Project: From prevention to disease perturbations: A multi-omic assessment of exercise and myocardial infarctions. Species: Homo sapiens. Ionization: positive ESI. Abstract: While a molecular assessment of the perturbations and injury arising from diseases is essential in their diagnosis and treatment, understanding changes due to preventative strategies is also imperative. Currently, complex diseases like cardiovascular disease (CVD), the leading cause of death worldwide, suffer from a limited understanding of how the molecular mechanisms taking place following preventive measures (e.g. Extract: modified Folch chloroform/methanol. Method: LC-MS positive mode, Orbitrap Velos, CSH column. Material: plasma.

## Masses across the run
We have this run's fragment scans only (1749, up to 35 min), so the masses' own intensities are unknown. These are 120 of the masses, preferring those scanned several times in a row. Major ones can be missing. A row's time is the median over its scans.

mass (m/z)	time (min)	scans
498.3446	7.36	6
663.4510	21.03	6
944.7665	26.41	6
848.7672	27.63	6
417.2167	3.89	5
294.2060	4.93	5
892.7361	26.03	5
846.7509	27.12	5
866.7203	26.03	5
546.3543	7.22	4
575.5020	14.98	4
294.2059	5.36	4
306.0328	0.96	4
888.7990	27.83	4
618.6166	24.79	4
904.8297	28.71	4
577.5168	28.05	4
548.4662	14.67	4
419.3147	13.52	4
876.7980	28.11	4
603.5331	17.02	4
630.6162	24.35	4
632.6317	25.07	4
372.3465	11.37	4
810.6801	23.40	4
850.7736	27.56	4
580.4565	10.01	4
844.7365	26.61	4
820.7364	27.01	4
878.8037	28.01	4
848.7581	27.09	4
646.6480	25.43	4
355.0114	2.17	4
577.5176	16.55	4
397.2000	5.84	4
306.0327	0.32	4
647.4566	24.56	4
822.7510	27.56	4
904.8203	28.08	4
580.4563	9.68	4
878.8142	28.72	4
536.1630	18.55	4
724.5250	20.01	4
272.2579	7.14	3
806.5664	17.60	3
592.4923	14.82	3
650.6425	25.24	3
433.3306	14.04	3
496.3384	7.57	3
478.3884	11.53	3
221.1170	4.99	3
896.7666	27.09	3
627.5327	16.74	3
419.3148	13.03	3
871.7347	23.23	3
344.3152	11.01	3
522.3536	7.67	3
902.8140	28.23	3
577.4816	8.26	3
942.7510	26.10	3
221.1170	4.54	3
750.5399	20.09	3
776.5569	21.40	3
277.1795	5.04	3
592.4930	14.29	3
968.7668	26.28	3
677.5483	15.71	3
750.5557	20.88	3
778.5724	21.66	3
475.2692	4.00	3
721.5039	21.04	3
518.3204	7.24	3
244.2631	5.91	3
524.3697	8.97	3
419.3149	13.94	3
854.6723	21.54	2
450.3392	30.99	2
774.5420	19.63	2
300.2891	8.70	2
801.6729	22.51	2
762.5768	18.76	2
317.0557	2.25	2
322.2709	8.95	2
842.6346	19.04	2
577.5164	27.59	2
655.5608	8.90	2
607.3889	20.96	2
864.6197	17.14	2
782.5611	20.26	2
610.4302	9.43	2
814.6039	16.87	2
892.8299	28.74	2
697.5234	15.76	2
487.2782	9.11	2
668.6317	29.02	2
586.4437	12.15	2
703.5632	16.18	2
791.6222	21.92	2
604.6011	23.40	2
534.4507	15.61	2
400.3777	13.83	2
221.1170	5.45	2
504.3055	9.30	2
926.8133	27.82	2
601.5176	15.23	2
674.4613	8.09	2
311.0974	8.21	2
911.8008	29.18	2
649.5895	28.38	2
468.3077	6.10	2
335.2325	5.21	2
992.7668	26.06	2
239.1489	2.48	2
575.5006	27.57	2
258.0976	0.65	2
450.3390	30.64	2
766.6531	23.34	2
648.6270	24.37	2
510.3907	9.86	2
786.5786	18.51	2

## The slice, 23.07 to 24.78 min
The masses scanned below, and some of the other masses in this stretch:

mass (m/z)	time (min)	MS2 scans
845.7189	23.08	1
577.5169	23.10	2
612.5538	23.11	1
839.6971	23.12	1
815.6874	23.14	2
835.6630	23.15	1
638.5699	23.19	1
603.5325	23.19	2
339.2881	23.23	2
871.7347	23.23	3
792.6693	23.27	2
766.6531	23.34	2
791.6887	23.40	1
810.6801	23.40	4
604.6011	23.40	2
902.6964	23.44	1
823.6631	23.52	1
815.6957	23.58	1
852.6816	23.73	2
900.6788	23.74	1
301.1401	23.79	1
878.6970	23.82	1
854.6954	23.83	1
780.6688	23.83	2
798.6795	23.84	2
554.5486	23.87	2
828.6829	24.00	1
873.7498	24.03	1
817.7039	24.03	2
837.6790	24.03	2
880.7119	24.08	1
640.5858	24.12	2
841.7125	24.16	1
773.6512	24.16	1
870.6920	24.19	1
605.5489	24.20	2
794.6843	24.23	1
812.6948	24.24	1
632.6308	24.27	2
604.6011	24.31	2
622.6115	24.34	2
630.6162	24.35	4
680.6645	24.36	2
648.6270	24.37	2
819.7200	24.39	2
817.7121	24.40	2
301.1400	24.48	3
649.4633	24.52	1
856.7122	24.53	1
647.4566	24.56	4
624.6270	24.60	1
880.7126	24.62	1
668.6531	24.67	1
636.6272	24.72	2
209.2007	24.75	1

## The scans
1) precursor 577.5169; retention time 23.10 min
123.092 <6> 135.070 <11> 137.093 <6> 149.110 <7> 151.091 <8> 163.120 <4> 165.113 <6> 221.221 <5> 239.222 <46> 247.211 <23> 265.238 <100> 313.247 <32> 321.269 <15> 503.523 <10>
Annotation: Ion formula probably C37H69O4+. A better scan would help confirm this. Much of the strong signal is not assigned to this ion.

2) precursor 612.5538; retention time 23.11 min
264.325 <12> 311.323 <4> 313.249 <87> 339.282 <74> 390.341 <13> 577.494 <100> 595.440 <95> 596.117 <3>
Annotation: Ion formula probably C37H74NO5+.

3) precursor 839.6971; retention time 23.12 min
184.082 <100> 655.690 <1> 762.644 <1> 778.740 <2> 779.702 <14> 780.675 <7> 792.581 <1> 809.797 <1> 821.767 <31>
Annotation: Ion formula probably C49H96N2O6P+. A better scan would help confirm this.

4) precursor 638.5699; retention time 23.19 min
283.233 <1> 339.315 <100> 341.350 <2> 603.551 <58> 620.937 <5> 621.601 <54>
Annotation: Ion formula probably C39H76NO5+. A better scan would help confirm this. Much of the strong signal is not assigned to this ion.

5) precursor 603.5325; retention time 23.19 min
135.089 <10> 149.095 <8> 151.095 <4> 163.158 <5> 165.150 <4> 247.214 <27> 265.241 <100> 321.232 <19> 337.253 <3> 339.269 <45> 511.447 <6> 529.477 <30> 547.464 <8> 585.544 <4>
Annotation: Ion formula probably C39H71O4+. A better scan would help confirm this. Much of the strong signal is not assigned to this ion.

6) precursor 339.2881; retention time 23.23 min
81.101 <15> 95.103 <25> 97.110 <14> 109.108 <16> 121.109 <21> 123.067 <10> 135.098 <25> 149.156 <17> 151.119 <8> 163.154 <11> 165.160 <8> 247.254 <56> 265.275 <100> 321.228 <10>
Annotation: Ion formula probably C21H39O3+. A better scan would help confirm this. Much of the strong signal is not assigned to this ion.

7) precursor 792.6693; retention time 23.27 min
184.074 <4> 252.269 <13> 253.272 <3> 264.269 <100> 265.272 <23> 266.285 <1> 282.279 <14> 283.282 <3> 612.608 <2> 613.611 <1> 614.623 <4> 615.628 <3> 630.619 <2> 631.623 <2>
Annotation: A weak lead: HexCer 42:2;O2, C48H91NO8, [M+H-H2O]+. (p = 0.70)

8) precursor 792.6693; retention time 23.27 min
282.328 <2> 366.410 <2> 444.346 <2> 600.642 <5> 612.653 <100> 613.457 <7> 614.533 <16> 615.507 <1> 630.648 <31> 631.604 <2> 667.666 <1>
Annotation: Fragments: 614.533 C36H72NO6+, 600.642 C42H82N+. Ion formula probably C48H90NO7+.

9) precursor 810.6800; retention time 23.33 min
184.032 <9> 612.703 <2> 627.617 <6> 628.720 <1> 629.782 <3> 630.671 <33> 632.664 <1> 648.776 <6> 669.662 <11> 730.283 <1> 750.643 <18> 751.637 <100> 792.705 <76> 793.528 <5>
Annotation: Ion formula probably C48H92NO8+. A better scan would help confirm this.

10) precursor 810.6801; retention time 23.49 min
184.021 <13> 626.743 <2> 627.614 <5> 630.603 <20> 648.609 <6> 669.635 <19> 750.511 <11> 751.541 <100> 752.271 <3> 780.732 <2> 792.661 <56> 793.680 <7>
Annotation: Ion formula probably C48H92NO8+.

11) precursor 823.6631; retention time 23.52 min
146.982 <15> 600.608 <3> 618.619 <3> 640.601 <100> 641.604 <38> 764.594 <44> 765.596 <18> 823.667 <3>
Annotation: Likely formula C46H93N2O6P ([M+Na]+, ion C46H93N2NaO6P+). (p = 0.89) Class: Sphingolipids.

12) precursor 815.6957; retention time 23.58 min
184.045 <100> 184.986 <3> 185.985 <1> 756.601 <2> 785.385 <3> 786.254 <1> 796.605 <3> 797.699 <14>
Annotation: Ion formula probably C47H96N2O6P+. A better scan would help confirm this.

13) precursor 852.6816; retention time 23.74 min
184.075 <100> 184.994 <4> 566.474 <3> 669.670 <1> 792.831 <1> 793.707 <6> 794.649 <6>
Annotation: Probably PC O-42:4, C50H94NO7P, as [M+H]+. (p = 0.81)

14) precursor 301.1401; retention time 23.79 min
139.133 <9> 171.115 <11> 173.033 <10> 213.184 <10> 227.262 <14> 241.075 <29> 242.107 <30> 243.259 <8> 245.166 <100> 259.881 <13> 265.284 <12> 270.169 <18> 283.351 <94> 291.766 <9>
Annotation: Ion formula probably C16H22NaO4+. A better scan would help confirm this.

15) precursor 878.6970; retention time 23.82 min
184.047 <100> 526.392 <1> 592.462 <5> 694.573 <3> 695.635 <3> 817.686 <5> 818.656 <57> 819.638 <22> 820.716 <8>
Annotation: Ion formula probably C52H97NO7P+. A better scan would help confirm this.

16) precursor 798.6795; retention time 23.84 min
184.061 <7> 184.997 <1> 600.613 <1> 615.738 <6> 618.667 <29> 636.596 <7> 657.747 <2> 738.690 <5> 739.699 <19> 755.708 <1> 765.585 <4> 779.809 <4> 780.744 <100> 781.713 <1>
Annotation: Composition C47H92NO8+; not identified further. A better scan would help confirm this.

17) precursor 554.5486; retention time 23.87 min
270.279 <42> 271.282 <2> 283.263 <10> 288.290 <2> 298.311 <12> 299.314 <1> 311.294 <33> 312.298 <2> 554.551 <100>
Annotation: Ion formula probably C35H72NO3+. A better scan would help confirm this. (p = 0.80)

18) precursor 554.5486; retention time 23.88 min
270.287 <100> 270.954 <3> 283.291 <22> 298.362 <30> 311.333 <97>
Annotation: Ion formula probably C35H72NO3+. A better scan would help confirm this.

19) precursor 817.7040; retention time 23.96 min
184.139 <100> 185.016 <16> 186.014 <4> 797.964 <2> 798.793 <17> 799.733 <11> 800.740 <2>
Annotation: Ion formula probably C47H96N2O6P+. What was isolated is the M+2 isotope of that ion.

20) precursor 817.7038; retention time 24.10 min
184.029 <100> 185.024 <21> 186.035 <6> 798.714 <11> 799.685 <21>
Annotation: Probably SM 42:1;O2, C47H95N2O6P, as [M+H]+. What was isolated is the M+2 isotope of that ion. (p = 0.78)

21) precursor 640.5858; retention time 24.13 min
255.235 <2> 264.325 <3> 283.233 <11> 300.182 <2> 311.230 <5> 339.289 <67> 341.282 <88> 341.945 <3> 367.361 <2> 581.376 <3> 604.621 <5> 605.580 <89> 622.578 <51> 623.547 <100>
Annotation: Precursor loses H2O to 622.578. Ion formula probably C39H78NO5+. (p = 0.79)

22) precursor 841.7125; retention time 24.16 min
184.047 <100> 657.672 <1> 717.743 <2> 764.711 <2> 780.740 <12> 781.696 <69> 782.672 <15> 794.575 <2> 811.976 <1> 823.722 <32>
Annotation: Ion formula probably C49H98N2O6P+. A better scan would help confirm this.

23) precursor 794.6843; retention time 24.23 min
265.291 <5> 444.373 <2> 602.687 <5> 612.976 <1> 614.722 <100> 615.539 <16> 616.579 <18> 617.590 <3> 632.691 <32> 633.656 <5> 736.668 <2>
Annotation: Composition C48H92NO7+; not identified further. A better scan would help confirm this. Much of the strong signal is not assigned to this ion.

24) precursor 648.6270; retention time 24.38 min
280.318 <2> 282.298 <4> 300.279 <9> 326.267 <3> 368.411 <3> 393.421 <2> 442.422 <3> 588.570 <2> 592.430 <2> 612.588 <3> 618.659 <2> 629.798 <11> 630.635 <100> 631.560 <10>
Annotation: Ion formula probably C42H82NO3+. A better scan would help confirm this. Much of the strong signal is not assigned to this ion.

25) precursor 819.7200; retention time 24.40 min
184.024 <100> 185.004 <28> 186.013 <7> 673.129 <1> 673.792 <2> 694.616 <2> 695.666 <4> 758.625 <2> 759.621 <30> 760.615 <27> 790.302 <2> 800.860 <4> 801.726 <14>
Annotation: Ion formula probably C47H98N2O6P+. What was isolated is the M+2 isotope of that ion.

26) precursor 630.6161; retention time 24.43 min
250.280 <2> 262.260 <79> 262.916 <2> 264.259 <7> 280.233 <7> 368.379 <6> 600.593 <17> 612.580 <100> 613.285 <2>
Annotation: Composition C42H80NO2+; not identified further. A better scan would help confirm this.

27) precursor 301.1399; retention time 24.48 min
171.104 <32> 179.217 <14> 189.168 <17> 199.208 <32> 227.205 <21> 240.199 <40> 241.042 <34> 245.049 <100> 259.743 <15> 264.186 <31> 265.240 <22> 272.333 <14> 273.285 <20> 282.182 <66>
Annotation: Ion formula probably C16H22NaO4+. A better scan would help confirm this.

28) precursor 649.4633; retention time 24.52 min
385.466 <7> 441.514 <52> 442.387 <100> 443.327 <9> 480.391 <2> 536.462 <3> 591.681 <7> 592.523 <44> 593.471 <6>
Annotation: Ion formula probably C42H64O3P+. What was isolated is the M+2 isotope of that ion.

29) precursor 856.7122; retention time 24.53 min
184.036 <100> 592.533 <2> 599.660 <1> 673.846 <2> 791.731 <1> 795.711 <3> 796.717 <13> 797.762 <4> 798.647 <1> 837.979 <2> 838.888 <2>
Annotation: Likely formula C50H98NO7P ([M+H]+, ion C50H99NO7P+). A better scan would help confirm this. (p = 0.73)

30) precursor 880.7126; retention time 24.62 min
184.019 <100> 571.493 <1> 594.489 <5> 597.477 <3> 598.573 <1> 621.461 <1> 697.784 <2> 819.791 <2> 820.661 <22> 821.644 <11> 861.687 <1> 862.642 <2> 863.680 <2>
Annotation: Ion formula probably C52H99NO7P+. A better scan would help confirm this. Much of the strong signal is not assigned to this ion.

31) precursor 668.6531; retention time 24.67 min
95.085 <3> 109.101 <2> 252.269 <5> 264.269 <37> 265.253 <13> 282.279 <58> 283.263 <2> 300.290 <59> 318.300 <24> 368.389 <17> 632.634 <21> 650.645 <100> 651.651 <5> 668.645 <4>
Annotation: Precursor loses H2O to 650.645, 2 H2O to 632.634. Peaks explained: 650.645 C42H84NO3+, 300.290 C18H38NO2+, 282.279 C18H36NO+. Probably Cer 42:0;O3, C42H85NO4, as [M+H]+. (p = 0.74)

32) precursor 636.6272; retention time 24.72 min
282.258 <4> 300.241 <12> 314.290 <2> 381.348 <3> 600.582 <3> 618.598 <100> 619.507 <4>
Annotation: Ion formula probably C41H82NO3+.

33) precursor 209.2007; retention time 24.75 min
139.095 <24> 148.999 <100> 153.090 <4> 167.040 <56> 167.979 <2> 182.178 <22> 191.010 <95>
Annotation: Composition C13H25N2+; not identified further. A better scan would help confirm this. Much of the strong signal is not assigned to this ion.

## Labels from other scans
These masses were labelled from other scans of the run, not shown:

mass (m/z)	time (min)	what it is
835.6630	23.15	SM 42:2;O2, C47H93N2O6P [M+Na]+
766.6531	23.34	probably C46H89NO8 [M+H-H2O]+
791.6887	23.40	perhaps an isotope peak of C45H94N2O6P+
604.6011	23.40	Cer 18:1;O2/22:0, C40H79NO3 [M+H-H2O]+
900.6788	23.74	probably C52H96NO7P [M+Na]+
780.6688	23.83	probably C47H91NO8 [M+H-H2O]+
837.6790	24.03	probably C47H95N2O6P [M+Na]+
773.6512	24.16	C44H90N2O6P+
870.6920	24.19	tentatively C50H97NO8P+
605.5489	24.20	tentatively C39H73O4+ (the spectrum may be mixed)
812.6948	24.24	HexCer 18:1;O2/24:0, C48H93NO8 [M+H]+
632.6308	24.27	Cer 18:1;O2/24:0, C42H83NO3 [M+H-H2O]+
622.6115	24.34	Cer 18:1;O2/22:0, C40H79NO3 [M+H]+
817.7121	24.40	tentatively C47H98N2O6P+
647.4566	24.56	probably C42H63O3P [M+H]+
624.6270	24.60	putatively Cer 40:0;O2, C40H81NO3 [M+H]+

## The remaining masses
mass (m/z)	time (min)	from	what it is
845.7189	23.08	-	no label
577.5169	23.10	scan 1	tentatively C37H69O4+ (the spectrum may be mixed)
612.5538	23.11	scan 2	tentatively C37H74NO5+
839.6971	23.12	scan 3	tentatively C49H96N2O6P+
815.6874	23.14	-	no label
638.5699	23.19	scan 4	tentatively C39H76NO5+ (the spectrum may be mixed)
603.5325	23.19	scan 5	tentatively C39H71O4+ (the spectrum may be mixed)
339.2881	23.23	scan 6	tentatively C21H39O3+ (the spectrum may be mixed)
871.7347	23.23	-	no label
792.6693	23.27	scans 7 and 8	tentatively HexCer 42:2;O2, C48H91NO8 [M+H-H2O]+
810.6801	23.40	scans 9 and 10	tentatively C48H92NO8+
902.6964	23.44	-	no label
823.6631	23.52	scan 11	probably C46H93N2O6P [M+Na]+
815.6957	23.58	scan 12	tentatively C47H96N2O6P+
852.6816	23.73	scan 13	likely PC O-42:4, C50H94NO7P [M+H]+
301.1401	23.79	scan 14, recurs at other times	tentatively C16H22NaO4+ (perhaps background, or a peak's tail)
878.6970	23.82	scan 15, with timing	probably [M+H]+ of the molecule that gives 900.6788 (C52H96NO7P)
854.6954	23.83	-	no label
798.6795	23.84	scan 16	probably C47H92NO8+
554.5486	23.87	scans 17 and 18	tentatively C35H72NO3+
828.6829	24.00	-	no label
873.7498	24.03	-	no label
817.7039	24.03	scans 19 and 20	perhaps an isotope peak of C47H96N2O6P+
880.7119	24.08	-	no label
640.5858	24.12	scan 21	tentatively C39H78NO5+
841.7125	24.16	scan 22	tentatively C49H98N2O6P+
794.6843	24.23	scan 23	probably C48H92NO7+ (the spectrum may be mixed)
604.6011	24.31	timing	probably [M+H-H2O]+ of the molecule that gives 622.6115 (Cer 18:1;O2/22:0)
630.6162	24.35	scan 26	probably C42H80NO2+
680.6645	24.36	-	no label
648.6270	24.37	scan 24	tentatively C42H82NO3+ (the spectrum may be mixed)
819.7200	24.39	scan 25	perhaps an isotope peak of C47H98N2O6P+
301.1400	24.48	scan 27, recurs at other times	tentatively C16H22NaO4+ (perhaps background, or a peak's tail)
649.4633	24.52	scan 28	perhaps an isotope peak of C42H64O3P+
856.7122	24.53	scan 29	probably C50H98NO7P [M+H]+
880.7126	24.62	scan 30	tentatively C52H99NO7P+ (the spectrum may be mixed)
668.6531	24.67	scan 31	likely Cer 42:0;O3, C42H85NO4 [M+H]+
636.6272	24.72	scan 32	tentatively C41H82NO3+
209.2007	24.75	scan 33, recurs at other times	probably C13H25N2+ (the spectrum may be mixed) (perhaps background, or a peak's tail)

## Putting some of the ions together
- At 23.74 min, 2 masses probably come from one molecule, C52H96NO7P: 900.6788 [M+Na]+ and 878.6970 [M+H]+.
- At 24.34 min, 2 masses probably come from one molecule, Cer 18:1;O2/22:0 (C40H79NO3): 622.6115 [M+H]+ and 604.6011 [M+H-H2O]+.